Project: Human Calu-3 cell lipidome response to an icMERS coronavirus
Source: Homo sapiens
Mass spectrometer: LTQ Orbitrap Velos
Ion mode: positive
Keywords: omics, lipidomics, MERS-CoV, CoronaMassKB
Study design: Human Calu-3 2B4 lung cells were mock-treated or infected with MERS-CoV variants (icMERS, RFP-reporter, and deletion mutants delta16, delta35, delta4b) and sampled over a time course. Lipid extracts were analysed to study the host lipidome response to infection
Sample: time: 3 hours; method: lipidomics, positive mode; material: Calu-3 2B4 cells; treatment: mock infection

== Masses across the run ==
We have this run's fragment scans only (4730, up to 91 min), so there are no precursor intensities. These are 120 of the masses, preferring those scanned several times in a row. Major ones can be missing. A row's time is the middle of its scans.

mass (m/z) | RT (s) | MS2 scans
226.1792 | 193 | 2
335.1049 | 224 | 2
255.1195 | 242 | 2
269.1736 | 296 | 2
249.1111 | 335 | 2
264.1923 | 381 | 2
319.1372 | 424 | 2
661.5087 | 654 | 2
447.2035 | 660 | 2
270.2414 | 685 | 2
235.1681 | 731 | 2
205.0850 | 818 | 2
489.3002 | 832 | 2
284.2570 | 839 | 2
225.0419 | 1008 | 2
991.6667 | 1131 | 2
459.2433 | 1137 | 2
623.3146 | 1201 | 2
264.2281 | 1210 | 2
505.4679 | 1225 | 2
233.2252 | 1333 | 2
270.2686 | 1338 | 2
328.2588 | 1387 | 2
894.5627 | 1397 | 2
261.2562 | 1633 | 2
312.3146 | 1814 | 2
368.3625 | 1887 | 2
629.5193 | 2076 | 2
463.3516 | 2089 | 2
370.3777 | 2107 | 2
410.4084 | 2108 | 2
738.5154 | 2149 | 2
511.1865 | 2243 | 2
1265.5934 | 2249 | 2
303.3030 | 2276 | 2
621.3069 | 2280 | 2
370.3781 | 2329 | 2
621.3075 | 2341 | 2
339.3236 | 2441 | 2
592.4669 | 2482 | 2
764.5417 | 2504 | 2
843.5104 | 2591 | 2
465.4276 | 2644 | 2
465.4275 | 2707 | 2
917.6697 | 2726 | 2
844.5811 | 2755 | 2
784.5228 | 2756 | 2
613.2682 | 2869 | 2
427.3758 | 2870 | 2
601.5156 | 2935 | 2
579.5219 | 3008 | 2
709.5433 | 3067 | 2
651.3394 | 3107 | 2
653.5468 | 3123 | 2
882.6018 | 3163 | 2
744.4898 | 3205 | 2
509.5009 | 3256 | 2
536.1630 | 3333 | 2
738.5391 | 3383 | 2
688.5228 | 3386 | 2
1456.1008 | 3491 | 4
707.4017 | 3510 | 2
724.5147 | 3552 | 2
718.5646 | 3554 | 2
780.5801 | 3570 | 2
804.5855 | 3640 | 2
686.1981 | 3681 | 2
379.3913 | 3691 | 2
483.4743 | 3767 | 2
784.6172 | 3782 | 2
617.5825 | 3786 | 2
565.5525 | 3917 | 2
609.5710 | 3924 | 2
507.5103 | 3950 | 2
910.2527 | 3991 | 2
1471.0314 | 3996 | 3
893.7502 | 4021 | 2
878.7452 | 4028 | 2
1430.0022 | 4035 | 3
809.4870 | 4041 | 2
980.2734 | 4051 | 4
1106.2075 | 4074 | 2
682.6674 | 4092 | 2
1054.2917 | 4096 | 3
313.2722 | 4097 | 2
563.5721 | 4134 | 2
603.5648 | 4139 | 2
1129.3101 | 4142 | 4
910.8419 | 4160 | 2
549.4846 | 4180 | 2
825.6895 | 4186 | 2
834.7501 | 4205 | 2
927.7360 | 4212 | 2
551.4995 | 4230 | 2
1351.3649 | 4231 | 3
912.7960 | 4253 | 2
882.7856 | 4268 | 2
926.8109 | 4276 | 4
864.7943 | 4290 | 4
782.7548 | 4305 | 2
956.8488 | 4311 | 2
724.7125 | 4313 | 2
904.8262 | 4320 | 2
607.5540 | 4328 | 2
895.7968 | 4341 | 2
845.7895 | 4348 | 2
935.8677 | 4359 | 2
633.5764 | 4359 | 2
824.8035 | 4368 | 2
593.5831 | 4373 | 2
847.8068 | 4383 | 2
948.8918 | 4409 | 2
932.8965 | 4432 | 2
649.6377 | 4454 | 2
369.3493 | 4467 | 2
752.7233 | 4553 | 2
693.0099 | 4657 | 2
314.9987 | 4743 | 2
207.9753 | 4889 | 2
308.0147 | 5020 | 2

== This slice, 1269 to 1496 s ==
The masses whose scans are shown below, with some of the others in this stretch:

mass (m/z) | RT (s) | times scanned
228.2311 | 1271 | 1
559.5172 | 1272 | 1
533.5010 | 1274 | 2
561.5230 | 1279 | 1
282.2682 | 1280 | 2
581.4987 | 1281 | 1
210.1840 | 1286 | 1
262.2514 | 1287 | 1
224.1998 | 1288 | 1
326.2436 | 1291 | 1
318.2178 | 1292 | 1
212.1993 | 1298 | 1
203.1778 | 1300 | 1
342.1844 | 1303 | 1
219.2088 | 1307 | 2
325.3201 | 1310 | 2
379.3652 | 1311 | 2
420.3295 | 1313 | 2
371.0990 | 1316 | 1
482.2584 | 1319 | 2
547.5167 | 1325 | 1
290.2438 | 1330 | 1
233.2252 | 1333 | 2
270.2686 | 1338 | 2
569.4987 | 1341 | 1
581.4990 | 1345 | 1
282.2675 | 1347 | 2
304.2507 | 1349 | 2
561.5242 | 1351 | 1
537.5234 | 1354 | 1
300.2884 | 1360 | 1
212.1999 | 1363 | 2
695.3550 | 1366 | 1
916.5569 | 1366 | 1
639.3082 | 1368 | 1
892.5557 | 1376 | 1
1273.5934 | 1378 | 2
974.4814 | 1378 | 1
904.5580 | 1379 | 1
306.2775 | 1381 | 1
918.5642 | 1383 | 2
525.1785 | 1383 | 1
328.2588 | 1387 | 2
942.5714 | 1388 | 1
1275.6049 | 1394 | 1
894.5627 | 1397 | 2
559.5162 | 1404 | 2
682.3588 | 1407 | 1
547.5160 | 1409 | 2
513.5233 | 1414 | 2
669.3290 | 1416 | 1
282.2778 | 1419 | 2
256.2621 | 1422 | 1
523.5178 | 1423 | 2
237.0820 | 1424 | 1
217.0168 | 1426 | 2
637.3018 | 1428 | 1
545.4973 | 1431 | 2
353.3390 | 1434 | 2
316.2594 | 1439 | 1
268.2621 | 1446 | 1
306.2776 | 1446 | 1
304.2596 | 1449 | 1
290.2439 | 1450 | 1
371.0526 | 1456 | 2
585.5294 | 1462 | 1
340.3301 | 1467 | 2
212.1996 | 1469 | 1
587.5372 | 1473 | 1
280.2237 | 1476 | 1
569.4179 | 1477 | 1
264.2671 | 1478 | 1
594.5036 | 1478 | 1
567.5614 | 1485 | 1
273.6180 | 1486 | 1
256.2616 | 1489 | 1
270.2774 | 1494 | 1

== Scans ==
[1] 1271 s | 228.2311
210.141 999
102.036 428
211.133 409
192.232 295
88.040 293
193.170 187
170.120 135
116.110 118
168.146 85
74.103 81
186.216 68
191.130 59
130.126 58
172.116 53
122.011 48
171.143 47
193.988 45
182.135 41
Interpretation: Best ion formula, uncertain: C14H30NO+. A better scan would help confirm this. Much of the strong signal is not assigned to this ion.

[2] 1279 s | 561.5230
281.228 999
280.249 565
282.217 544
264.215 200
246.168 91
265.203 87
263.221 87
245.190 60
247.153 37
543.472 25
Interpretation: Best ion formula, uncertain: C36H67N2O2+. The selected precursor is its M+2 isotope peak.

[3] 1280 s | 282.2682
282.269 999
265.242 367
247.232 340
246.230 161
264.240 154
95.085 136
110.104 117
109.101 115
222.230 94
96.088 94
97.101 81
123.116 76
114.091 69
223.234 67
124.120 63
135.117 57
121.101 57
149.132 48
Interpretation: Mass differences fit NH3 to 265.242, H2O + NH3 to 247.232.

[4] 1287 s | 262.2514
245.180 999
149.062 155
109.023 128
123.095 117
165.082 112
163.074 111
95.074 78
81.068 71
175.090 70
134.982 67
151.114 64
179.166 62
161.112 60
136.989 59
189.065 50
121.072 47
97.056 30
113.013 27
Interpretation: The ion is C18H32N+. Another ion of the same compound would help confirm this. Much of the strong signal is not assigned to this ion.

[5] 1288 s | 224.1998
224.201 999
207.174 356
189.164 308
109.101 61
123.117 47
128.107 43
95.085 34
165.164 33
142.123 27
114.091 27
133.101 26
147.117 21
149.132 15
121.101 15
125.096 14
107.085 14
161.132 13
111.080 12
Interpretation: Mass differences fit NH3 to 207.174, H2O + NH3 to 189.164. Peaks explained: 207.174 C14H23O+, 189.164 C14H21+, 123.117 C9H15+, 109.101 C8H13+. Tentatively the lipid FA 14:2 amide (C14H25NO, [M+H]+).

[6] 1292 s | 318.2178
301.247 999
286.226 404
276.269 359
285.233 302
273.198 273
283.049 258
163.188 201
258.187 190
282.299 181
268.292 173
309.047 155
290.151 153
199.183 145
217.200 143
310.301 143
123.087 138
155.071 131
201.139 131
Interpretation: Mass differences fit CH3NO to 273.198. Best ion formula, uncertain: C18H33KNO+. Another ion of the same compound would help confirm this.

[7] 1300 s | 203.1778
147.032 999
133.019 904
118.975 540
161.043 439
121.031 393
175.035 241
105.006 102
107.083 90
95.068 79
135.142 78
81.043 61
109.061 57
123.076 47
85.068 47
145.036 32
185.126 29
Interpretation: Best ion formula, uncertain: C15H23+. A better scan would help confirm this. Much of the strong signal is not assigned to this ion.

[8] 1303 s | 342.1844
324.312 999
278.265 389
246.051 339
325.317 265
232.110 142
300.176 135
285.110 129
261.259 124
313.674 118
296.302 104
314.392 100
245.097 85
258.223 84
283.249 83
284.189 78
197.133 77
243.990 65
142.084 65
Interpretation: Mass differences fit C2H2O to 300.176.

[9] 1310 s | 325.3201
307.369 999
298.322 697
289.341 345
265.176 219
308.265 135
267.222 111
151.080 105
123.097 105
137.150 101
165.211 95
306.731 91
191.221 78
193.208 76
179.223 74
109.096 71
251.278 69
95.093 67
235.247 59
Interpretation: Best ion formula, uncertain: C20H41N2O+. A better scan would help confirm this. Much of the strong signal is not assigned to this ion.

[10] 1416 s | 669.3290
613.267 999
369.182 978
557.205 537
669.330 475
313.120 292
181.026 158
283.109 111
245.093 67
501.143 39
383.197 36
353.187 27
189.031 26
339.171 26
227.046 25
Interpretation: Mass differences fit C4H8 to 613.267. Candidate ion formulas, none certain: C41H46N2NaO5+ 0.14.

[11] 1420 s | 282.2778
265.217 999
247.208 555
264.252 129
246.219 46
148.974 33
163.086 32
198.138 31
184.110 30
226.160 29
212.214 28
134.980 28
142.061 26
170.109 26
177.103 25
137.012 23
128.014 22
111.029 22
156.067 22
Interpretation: The ion is C18H36NO+. A better scan would help confirm this. Much of the strong signal is not assigned to this ion.

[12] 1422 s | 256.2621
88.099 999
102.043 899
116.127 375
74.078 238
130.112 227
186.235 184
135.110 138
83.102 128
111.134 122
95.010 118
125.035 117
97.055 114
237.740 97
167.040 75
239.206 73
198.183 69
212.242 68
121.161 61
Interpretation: Best ion formula, uncertain: C16H34NO+. A better scan would help confirm this. Much of the strong signal is not assigned to this ion.

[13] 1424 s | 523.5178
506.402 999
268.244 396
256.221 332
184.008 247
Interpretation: Best ion formula, uncertain: C33H67N2O2+. A better scan would help confirm this. Much of the strong signal is not assigned to this ion.

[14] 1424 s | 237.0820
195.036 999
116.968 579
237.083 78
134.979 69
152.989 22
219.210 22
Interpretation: Likely inorganic or metal-containing ion.

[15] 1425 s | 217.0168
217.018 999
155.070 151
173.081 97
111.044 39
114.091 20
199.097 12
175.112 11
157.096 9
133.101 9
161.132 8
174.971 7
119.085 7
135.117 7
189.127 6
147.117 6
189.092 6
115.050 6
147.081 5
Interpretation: Small ions: 111.044 C6H7O2+.

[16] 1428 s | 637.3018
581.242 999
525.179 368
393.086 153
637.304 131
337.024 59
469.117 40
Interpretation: Mass differences fit C4H8 to 581.242. Candidate ion formulas, none certain: C27H50NaO15+ 0.53; C29H49O15+ 0.42. If right, neutral C27H50O15, [M+Na]+. Assuming C27H50NaO15+: assigned ions: 581.242 C23H42NaO15+, 525.179 C19H34NaO15+, 393.086 C11H21O15+.

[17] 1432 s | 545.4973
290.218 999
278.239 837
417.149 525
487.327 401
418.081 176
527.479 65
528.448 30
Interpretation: Best ion formula, uncertain: C33H66N2NaO2+. Another ion of the same compound would help confirm this. Much of the strong signal is not assigned to this ion.

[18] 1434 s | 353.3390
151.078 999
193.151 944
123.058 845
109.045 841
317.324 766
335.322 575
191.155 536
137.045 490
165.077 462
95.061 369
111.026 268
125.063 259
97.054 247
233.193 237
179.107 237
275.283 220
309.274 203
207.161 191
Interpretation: The ion is C23H45O2+. A better scan would help confirm this. Much of the strong signal is not assigned to this ion.

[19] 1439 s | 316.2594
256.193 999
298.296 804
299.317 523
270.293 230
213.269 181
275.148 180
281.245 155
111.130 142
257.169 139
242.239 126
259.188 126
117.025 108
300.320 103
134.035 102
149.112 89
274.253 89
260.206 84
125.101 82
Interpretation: The ion is C19H35NNaO+. Another ion of the same compound would help confirm this. Much of the strong signal is not assigned to this ion.

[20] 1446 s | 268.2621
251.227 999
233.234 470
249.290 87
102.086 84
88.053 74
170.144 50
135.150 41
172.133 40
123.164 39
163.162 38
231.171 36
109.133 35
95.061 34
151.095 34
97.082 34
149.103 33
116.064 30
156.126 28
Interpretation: Best ion formula, uncertain: C17H34NO+. A better scan would help confirm this.

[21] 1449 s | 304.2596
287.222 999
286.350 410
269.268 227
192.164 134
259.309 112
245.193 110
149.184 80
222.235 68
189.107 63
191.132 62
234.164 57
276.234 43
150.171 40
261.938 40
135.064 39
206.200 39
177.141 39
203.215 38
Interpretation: Best ion formula, uncertain: C18H35NNaO+. Another ion of the same compound would help confirm this.

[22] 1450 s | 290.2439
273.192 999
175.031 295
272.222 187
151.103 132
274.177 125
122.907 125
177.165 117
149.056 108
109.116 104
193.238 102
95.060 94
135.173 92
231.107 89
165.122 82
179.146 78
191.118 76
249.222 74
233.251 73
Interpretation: Best ion formula, uncertain: C17H33NNaO+. Another ion of the same compound would help confirm this. Much of the strong signal is not assigned to this ion.

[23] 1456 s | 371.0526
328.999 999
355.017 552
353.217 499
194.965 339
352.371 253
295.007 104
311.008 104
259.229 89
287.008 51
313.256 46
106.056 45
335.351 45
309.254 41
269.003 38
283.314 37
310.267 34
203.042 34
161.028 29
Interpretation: Likely metal adduct ion. A better scan would help confirm this.

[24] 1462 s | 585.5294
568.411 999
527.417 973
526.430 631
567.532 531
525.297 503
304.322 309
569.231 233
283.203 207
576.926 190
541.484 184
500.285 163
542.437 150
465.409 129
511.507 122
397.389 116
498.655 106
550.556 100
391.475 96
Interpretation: Best ion formula, uncertain: C36H70N2NaO2+. Another ion of the same compound would help confirm this. Much of the strong signal is not assigned to this ion.

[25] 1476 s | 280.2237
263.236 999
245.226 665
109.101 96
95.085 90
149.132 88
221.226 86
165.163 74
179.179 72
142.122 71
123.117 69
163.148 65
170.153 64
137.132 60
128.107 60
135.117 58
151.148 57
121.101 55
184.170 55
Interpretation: Small ions: 142.122 C8H16NO+, 128.107 C7H14NO+.

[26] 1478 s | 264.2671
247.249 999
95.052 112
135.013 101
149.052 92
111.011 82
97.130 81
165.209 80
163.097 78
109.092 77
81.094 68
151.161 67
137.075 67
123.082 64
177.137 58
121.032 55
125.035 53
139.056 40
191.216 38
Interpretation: Best ion formula, uncertain: C18H34N+. A better scan would help confirm this. Much of the strong signal is not assigned to this ion.

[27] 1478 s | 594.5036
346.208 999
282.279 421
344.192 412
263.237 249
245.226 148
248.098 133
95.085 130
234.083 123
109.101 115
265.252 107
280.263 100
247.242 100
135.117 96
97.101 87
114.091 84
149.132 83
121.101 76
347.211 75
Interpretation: Small ions: 135.117 C10H15+, 114.091 C6H12NO+, 109.101 C8H13+, 97.101 C7H13+, 95.085 C7H11+.

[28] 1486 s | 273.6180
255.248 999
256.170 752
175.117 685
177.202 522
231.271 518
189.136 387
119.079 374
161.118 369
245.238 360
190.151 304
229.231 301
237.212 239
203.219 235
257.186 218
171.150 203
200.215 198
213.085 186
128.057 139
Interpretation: No annotation.

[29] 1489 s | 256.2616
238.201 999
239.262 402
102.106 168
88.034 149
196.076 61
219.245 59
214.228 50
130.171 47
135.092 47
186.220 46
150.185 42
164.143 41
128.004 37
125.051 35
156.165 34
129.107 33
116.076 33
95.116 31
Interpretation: Best ion formula, uncertain: C16H34NO+. A better scan would help confirm this. Much of the strong signal is not assigned to this ion.

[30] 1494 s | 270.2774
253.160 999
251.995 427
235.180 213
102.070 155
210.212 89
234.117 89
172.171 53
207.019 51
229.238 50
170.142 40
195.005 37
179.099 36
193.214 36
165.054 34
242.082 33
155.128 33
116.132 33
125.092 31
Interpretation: Best ion formula, uncertain: C17H36NO+. A better scan would help confirm this. Much of the strong signal is not assigned to this ion.

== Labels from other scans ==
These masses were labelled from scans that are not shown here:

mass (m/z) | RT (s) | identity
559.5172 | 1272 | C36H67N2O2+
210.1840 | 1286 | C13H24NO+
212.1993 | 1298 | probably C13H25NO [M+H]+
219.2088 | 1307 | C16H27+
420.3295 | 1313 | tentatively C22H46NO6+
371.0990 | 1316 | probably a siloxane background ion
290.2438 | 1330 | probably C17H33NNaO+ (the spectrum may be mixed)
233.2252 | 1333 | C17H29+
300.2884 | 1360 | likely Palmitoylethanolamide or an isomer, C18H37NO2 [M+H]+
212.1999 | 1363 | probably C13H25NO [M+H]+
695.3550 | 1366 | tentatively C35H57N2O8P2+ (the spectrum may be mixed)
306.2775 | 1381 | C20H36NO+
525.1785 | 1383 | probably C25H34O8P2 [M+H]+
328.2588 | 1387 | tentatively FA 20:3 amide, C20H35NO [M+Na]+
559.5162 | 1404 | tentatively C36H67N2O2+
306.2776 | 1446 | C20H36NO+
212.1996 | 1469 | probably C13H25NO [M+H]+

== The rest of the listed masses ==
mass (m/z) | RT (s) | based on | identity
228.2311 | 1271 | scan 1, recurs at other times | tentatively C14H30NO+ (the spectrum may be mixed) (perhaps background, or a peak's tail)
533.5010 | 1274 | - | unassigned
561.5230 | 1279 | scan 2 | perhaps an isotope peak of C36H67N2O2+
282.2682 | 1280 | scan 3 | unassigned
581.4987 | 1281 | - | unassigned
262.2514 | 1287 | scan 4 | probably C18H32N+ (the spectrum may be mixed)
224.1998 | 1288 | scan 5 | tentatively FA 14:2 amide, C14H25NO [M+H]+
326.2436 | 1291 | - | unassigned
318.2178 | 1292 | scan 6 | tentatively C18H33KNO+
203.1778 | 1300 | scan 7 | tentatively C15H23+ (the spectrum may be mixed)
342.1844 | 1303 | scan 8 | unassigned
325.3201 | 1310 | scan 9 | tentatively C20H41N2O+ (the spectrum may be mixed)
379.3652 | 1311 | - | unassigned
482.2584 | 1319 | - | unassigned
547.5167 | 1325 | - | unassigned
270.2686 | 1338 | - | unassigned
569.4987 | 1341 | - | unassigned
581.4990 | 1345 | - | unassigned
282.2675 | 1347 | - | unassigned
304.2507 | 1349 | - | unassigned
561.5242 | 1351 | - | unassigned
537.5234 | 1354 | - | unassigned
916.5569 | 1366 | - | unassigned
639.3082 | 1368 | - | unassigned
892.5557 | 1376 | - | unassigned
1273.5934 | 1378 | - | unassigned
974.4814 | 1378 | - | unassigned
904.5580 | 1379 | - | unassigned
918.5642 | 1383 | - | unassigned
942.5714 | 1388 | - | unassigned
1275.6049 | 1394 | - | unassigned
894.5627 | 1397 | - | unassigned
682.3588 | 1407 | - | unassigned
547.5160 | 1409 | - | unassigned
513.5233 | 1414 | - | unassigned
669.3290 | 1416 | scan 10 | unassigned
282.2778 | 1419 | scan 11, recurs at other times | probably C18H36NO+ (the spectrum may be mixed) (perhaps background, or a peak's tail)
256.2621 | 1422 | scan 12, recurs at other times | tentatively C16H34NO+ (the spectrum may be mixed) (perhaps background, or a peak's tail)
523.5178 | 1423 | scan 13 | tentatively C33H67N2O2+ (the spectrum may be mixed)
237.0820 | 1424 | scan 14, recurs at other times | probably an inorganic or metal-containing ion (perhaps background, or a peak's tail)
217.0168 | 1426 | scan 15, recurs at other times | unassigned (perhaps background, or a peak's tail)
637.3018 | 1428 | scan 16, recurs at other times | unassigned (perhaps background, or a peak's tail)
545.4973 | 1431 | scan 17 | tentatively C33H66N2NaO2+ (the spectrum may be mixed)
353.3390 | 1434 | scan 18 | probably C23H45O2+ (the spectrum may be mixed)
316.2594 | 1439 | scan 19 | probably C19H35NNaO+ (the spectrum may be mixed)
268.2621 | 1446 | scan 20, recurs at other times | tentatively C17H34NO+ (perhaps background, or a peak's tail)
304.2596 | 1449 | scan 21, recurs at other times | tentatively C18H35NNaO+ (perhaps background, or a peak's tail)
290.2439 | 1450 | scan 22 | tentatively C17H33NNaO+ (the spectrum may be mixed)
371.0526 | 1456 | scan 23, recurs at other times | probably a metal adduct ion (perhaps background, or a peak's tail)
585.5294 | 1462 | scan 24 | tentatively C36H70N2NaO2+ (the spectrum may be mixed)
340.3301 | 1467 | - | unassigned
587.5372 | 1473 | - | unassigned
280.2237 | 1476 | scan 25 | unassigned
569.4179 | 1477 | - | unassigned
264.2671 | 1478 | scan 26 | tentatively C18H34N+ (the spectrum may be mixed)
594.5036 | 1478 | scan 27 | unassigned
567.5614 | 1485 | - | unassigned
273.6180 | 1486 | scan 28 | unassigned
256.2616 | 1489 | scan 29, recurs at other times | tentatively C16H34NO+ (the spectrum may be mixed) (perhaps background, or a peak's tail)
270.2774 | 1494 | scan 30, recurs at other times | tentatively C17H36NO+ (the spectrum may be mixed) (perhaps background, or a peak's tail)